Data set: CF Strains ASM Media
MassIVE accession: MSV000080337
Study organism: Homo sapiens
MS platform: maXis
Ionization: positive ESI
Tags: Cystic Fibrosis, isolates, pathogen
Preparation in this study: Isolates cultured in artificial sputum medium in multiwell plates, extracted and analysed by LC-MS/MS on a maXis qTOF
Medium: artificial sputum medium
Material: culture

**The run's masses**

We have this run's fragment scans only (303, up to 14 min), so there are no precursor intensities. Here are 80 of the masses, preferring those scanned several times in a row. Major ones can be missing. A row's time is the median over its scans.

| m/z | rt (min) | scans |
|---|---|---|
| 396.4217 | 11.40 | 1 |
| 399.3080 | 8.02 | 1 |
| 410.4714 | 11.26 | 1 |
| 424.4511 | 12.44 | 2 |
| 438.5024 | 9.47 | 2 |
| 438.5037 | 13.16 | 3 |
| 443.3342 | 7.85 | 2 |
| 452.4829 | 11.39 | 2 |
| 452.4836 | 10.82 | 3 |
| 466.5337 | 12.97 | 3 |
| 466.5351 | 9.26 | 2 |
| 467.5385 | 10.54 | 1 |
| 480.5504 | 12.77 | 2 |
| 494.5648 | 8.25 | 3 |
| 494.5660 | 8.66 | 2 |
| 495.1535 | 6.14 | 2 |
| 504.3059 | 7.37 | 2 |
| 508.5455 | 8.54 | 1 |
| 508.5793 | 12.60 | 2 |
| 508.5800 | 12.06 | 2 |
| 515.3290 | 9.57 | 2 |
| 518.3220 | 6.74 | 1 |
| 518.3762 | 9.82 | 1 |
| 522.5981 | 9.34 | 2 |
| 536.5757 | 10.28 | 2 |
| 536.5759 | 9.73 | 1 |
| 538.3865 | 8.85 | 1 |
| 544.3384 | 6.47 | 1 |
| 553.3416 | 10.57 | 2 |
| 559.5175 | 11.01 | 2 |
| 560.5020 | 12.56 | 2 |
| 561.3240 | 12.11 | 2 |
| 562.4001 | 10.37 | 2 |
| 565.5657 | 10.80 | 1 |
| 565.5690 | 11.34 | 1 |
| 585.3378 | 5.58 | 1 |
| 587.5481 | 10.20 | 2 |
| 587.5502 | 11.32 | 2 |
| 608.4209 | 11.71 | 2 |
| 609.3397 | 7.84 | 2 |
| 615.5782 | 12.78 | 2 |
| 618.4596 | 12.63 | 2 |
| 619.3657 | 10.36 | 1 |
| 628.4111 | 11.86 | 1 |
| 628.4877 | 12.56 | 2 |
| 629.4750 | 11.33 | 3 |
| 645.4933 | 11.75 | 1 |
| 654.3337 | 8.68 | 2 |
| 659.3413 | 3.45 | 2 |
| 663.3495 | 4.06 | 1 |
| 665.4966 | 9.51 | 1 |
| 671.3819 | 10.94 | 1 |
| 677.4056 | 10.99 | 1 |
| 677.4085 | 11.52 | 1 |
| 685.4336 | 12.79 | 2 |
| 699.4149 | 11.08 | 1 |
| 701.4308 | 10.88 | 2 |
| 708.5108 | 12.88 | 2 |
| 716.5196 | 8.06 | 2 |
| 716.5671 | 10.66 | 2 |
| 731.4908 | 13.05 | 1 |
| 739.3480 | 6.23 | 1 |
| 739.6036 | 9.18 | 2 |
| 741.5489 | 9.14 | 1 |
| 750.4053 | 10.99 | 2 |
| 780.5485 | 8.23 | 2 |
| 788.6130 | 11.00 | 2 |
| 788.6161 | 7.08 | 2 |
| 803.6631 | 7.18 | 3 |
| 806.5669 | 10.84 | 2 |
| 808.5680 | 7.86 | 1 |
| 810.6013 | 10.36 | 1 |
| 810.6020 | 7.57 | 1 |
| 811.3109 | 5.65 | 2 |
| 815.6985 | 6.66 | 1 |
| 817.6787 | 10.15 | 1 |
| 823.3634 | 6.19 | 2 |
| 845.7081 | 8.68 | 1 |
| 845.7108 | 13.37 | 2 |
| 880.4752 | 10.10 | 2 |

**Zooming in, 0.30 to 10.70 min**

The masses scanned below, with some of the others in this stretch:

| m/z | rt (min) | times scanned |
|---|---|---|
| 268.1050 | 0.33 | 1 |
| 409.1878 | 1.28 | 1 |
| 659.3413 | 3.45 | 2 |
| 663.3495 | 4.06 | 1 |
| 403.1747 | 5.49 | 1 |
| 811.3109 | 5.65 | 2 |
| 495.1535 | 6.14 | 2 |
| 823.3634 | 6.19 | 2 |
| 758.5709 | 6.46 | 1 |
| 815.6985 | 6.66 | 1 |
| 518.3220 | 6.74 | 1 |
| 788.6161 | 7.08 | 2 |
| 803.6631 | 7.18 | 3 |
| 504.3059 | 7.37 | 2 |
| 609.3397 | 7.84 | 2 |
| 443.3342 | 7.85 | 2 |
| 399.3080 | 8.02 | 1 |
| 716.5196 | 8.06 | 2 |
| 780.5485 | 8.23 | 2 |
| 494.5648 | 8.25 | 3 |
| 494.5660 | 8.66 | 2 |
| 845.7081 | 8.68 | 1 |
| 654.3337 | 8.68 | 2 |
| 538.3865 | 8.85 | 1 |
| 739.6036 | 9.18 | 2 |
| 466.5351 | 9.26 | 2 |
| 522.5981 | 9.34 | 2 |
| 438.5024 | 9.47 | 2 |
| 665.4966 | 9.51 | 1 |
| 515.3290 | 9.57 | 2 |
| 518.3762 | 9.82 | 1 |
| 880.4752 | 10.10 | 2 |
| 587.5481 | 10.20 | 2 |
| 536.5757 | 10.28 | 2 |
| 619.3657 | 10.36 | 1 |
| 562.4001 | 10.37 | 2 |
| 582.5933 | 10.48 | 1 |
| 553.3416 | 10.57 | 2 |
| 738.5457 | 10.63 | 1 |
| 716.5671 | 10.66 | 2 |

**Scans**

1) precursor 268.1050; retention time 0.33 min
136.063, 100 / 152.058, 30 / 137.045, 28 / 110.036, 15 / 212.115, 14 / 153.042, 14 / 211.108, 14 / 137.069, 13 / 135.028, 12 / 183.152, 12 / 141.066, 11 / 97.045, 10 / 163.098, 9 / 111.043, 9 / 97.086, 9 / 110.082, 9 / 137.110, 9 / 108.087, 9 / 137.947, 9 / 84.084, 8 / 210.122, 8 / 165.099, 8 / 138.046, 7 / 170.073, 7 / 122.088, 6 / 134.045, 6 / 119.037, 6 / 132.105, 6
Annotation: Likely formula C10H13N5O4 ([M+H]+, ion C10H14N5O4+).
Peak formulas, by exact mass: 110.036 C4H4N3O+; 111.043 C6H7O2+; 137.045 C5H5N4O+; 141.066 C6H9N2O2+; 163.098 C8H11N4+; 212.115 C8H14N5O2+
Structure candidates for C10H13N5O4 [M+H]+, most likely first: Adenosine, Nc1ncnc2c1ncn2C1OC(CO)C(O)C1O: 0.46; 2'-Deoxyguanosine, N=c1nc(O)c2ncn(C3CC(O)C(CO)O3)c2[nH]1: 0.04; something else: 0.50

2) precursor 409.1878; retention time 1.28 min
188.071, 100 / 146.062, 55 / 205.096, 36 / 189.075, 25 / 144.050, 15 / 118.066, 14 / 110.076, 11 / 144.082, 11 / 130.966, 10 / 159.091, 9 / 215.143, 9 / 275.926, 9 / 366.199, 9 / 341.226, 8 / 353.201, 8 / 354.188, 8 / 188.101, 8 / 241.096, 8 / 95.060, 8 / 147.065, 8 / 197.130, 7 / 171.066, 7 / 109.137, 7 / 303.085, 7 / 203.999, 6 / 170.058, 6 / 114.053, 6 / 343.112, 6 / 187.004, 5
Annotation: Ion formula C22H25N4O4+; adduct and structure open. Likely class: Indoles and derivatives.
Peak formulas, by exact mass: 95.060 C5H7N2+; 118.066 C8H8N+; 144.082 C10H10N+; 159.091 C10H11N2+; 188.071 C11H10NO2+; 205.096 C11H13N2O2+; 215.143 C15H19O+; 241.096 C14H13N2O2+

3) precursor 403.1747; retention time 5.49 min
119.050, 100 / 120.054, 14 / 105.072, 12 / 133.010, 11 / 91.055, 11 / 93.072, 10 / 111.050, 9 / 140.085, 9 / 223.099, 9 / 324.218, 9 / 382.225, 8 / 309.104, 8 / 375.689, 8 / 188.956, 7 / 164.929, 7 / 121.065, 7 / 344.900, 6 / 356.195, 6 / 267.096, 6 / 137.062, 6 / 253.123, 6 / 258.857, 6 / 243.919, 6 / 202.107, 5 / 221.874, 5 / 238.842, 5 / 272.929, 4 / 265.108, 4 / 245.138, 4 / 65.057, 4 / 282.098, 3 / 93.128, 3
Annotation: Ion formula C22H27O7+; adduct and structure open.
Peak formulas, by exact mass: 91.055 C7H7+; 119.050 C8H7O+; 121.065 C8H9O+; 253.123 C17H17O2+; 265.108 C14H17O5+

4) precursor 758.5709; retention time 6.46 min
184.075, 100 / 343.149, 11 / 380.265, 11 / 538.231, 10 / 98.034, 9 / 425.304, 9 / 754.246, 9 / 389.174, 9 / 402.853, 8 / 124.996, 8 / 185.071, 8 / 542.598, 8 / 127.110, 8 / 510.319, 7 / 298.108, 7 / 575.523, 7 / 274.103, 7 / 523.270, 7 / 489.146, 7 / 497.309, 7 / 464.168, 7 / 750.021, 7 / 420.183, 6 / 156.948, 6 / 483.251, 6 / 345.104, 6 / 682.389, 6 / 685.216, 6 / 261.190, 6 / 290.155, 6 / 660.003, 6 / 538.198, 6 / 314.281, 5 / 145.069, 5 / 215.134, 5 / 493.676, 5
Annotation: phosphatidylcholine; PC 34:2; C42H80NO8P; [M+H]+. Sum composition; the individual chains are not resolved.
Peak formulas, by exact mass: 274.103 C8H21NO7P+; 290.155 C20H20NO+; 425.304 C21H46O6P+; 510.319 C24H49NO8P+

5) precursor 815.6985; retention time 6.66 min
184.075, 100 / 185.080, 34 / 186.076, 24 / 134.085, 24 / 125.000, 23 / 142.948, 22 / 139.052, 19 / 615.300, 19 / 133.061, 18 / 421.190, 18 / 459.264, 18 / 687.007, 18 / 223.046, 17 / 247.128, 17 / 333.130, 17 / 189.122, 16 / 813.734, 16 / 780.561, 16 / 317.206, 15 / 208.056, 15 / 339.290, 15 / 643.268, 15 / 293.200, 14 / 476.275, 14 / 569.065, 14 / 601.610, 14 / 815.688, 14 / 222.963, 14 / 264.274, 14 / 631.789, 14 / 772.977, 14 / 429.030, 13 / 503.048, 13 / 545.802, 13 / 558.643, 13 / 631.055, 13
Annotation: SM 42:1;O2, C47H95N2O6P, [M+H]+; sphingomyelin by its class-specific fragments. Only the total of carbons and double bonds is known.
Peak formulas, by exact mass: 125.000 C2H6O4P+; 133.061 C4H9N2O3+; 189.122 C8H17N2O3+

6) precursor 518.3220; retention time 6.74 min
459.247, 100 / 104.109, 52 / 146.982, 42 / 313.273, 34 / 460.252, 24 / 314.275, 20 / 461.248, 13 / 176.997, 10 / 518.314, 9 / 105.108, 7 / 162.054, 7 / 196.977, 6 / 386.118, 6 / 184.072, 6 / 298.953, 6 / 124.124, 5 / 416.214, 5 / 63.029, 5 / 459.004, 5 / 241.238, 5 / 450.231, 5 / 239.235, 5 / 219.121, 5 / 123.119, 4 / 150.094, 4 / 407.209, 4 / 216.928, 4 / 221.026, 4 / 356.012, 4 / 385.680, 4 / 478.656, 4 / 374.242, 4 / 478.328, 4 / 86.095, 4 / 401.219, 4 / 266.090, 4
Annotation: Lipid LPC 16:0 (C24H50NO7P, [M+Na]+); chains and positions are not fixed.
Peak formulas, by exact mass: 146.982 C2H5NaO4P+; 162.054 C9H8NO2+; 239.235 C16H31O+; 313.273 C19H37O3+; 374.242 C17H38NNaO4P+; 459.247 C21H41NaO7P+

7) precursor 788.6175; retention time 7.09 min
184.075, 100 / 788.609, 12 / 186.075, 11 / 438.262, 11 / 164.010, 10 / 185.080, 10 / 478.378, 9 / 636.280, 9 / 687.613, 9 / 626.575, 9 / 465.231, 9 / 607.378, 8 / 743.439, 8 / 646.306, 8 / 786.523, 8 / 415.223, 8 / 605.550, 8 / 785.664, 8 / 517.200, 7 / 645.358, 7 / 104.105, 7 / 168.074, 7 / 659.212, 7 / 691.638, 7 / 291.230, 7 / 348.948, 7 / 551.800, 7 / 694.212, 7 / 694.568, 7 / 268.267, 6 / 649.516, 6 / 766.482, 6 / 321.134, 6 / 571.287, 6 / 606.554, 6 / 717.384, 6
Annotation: Level 3: PC 36:1 | C44H86NO8P | [M+H]+. Only the total of carbons and double bonds is known.
Peak formulas, by exact mass: 164.010 C4H7NO4P+; 184.075 C12H10NO+; 186.075 C8H12NO4+; 291.230 C19H31O2+; 438.262 C20H41NO7P+; 605.550 C39H73O4+; 606.554 C35H77NO4P+; 649.516 C36H74O7P+; 788.609 C44H87NO8P+ (precursor)

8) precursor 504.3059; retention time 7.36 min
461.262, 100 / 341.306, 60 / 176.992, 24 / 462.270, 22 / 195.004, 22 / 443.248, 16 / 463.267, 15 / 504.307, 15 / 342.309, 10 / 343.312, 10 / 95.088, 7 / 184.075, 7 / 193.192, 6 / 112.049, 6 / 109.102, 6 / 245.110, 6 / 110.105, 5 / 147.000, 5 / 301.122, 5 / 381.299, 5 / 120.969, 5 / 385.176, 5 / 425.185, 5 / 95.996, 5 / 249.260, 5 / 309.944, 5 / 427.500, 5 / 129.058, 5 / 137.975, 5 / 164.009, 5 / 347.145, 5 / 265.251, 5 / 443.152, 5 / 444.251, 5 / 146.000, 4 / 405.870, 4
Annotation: Tentative: LPE 18:0 (C23H48NO7P, [M+Na]+).
Peak formulas, by exact mass: 109.102 C8H13+; 120.969 C2H2O4P+; 146.000 C4H5NO3P+; 176.992 C3H7NaO5P+; 341.306 C21H41O3+; 381.299 C21H42NaO4+; 461.262 C21H43NaO7P+; 504.307 C23H48NNaO7P+ (precursor)

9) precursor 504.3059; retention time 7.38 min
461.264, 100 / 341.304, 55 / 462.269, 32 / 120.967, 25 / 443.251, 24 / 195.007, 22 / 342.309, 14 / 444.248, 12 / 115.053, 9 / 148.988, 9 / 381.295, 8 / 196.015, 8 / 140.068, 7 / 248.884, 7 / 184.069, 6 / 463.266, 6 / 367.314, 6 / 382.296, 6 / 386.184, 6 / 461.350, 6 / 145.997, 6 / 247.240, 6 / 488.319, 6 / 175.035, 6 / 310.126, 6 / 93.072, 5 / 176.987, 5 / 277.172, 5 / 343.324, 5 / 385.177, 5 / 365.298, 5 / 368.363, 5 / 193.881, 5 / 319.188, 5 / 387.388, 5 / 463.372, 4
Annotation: Ion formula C23H48NNaO7P+; adduct and structure open.
Peak formulas, by exact mass: 140.068 C5H11NNaO2+; 145.997 C2H6NNaO3P+; 341.304 C21H41O3+; 381.295 C21H42NaO4+; 443.251 C21H41NaO6P+; 444.248 C20H40NNaO6P+; 461.264 C21H43NaO7P+

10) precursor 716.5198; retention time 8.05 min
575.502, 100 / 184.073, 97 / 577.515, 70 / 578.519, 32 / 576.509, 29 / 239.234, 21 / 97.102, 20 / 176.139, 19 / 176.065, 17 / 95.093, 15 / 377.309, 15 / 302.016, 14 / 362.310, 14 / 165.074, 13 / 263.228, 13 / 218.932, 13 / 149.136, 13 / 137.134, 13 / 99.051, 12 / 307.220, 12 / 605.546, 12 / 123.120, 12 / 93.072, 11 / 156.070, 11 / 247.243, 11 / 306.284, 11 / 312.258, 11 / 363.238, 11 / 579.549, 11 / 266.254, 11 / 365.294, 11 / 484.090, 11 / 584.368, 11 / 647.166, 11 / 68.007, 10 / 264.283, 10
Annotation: Ion formula C39H75NO8P+; adduct and structure open. Likely class: Glycerophospholipids.
Peak formulas, by exact mass: 97.102 C7H13+; 137.134 C10H17+; 184.073 C5H15NO4P+; 247.243 C18H31+; 575.502 C37H67O4+; 576.509 C33H71NO4P+

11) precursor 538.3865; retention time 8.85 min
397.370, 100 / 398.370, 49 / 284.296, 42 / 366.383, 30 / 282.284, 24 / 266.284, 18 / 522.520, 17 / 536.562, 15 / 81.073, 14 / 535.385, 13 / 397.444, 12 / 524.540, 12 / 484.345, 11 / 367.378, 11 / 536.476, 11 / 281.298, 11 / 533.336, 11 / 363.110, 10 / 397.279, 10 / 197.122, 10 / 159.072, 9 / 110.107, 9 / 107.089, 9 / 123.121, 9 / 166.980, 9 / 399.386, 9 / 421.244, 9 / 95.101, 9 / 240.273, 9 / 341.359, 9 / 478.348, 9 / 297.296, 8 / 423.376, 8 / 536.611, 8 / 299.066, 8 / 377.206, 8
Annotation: Lipid: LPE 22:0 (C27H56NO7P, [M+H]+).
Peak formulas, by exact mass: 266.284 C18H36N+; 284.296 C18H38NO+; 397.370 C25H49O3+; 399.386 C25H51O3+

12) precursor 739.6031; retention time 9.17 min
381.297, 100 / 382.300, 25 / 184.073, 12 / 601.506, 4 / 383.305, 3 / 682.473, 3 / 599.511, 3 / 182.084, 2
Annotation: Ion formula C42H84NaO8+; adduct and structure open.
Peak formulas, by exact mass: 381.297 C21H42NaO4+

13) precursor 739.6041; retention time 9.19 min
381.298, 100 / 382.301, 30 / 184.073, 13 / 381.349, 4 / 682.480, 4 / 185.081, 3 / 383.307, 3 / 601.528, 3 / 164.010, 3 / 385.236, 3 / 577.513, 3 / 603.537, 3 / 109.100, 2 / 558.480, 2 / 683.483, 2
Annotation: Ion formula C42H84NaO8+; adduct and structure open.

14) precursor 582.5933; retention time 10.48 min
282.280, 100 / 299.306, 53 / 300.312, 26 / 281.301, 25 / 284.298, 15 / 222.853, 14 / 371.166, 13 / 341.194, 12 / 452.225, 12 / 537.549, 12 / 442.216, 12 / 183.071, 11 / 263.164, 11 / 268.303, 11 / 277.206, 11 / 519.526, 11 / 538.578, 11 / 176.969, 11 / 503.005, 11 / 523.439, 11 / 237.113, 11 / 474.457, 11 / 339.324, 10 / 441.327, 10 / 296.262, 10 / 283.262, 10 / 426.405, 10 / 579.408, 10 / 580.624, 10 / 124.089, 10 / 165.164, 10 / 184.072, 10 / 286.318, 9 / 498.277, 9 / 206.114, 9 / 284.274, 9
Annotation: Ion formula C36H76N3O2+; adduct and structure open. This ion alone may not settle the call.
Peak formulas, by exact mass: 165.164 C12H21+; 282.280 C18H36NO+; 283.262 C18H35O2+; 299.306 C18H39N2O+; 339.324 C22H43O2+; 426.405 C25H52N3O2+; 519.526 C34H67N2O+

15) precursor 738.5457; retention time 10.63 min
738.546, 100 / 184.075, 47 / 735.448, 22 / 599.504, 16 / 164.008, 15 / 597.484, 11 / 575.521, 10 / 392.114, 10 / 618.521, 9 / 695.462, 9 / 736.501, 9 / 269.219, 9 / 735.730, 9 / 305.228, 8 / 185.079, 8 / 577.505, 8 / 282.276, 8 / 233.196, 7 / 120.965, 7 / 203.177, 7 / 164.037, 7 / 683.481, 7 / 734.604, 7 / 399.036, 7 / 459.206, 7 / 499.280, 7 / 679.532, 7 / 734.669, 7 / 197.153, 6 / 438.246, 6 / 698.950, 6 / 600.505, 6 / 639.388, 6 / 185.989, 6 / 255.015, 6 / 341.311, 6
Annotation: Lipid: PC O-34:5 (C42H76NO7P, [M+H]+). Only the total of carbons and double bonds is known.
Peak formulas, by exact mass: 184.075 C12H10NO+; 197.153 C12H21O2+; 305.228 C23H29+; 499.280 C26H44O7P+; 599.504 C39H67O4+; 618.521 C35H73NO5P+; 738.546 C42H77NO7P+ (precursor)

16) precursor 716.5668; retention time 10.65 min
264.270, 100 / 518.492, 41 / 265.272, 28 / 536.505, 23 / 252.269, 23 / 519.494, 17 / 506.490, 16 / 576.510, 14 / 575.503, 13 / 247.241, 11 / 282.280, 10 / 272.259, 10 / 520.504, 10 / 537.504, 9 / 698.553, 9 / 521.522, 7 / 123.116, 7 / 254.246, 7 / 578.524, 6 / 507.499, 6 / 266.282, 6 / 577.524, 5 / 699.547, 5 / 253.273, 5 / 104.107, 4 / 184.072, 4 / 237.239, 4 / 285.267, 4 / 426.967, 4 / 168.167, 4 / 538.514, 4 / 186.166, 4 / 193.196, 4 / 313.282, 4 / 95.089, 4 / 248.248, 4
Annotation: C40H77NO9, [M+H]+: HexCer 34:1;O3 or an isomer (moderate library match). Sum composition; the individual chains are not resolved. Compound class: hexosylceramide.
Peak formulas, by exact mass: 252.269 C17H34N+; 264.270 C18H34N+; 272.259 C16H34NO2+; 282.280 C18H36NO+; 506.490 C33H64NO2+; 518.492 C34H64NO2+; 536.505 C34H66NO3+

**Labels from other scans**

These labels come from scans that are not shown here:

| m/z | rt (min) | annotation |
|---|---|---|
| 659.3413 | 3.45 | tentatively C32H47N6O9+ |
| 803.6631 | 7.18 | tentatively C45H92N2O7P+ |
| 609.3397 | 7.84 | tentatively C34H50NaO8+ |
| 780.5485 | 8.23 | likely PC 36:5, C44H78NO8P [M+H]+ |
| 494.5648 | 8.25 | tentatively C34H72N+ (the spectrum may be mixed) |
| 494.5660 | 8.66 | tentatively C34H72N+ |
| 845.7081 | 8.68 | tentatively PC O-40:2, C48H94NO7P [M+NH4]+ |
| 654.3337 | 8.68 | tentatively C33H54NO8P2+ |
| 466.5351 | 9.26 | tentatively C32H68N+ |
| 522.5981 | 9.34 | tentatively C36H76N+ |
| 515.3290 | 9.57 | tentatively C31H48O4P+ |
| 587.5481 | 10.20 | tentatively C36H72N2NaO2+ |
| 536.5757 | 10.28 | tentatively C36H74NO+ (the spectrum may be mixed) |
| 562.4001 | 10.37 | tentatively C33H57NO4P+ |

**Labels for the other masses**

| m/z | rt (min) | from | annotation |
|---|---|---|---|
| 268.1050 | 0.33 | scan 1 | probably C10H13N5O4 [M+H]+ |
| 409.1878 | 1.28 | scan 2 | C22H25N4O4+ |
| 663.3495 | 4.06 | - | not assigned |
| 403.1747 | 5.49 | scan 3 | C22H27O7+ |
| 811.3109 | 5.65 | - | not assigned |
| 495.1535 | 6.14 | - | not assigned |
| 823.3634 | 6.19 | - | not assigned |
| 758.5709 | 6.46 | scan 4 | PC 34:2, C42H80NO8P [M+H]+ |
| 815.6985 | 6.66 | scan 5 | SM 42:1;O2, C47H95N2O6P [M+H]+ |
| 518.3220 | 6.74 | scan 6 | LPC 16:0, C24H50NO7P [M+Na]+ |
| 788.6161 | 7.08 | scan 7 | PC 36:1, C44H86NO8P [M+H]+ |
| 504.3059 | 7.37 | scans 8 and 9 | tentatively LPE 18:0 or an isomer, C23H48NO7P [M+Na]+ |
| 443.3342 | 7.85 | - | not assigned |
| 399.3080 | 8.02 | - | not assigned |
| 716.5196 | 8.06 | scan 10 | C39H75NO8P+ |
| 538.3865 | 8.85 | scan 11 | LPE 22:0, C27H56NO7P [M+H]+ |
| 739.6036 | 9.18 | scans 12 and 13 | C42H84NaO8+ |
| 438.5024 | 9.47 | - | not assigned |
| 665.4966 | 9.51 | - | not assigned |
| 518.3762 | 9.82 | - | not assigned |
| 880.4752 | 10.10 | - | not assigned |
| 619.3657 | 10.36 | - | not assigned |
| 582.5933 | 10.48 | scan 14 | probably C36H76N3O2+ |
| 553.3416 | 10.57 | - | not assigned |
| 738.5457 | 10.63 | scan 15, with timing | PC O-34:5, C42H76NO7P [M+H]+, though it may just be [M+Na]+ of the molecule that gives 716.5671 (tentatively HexCer 34:1;O3 or an isomer) |
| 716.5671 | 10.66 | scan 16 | tentatively HexCer 34:1;O3 or an isomer, C40H77NO9 [M+H]+ |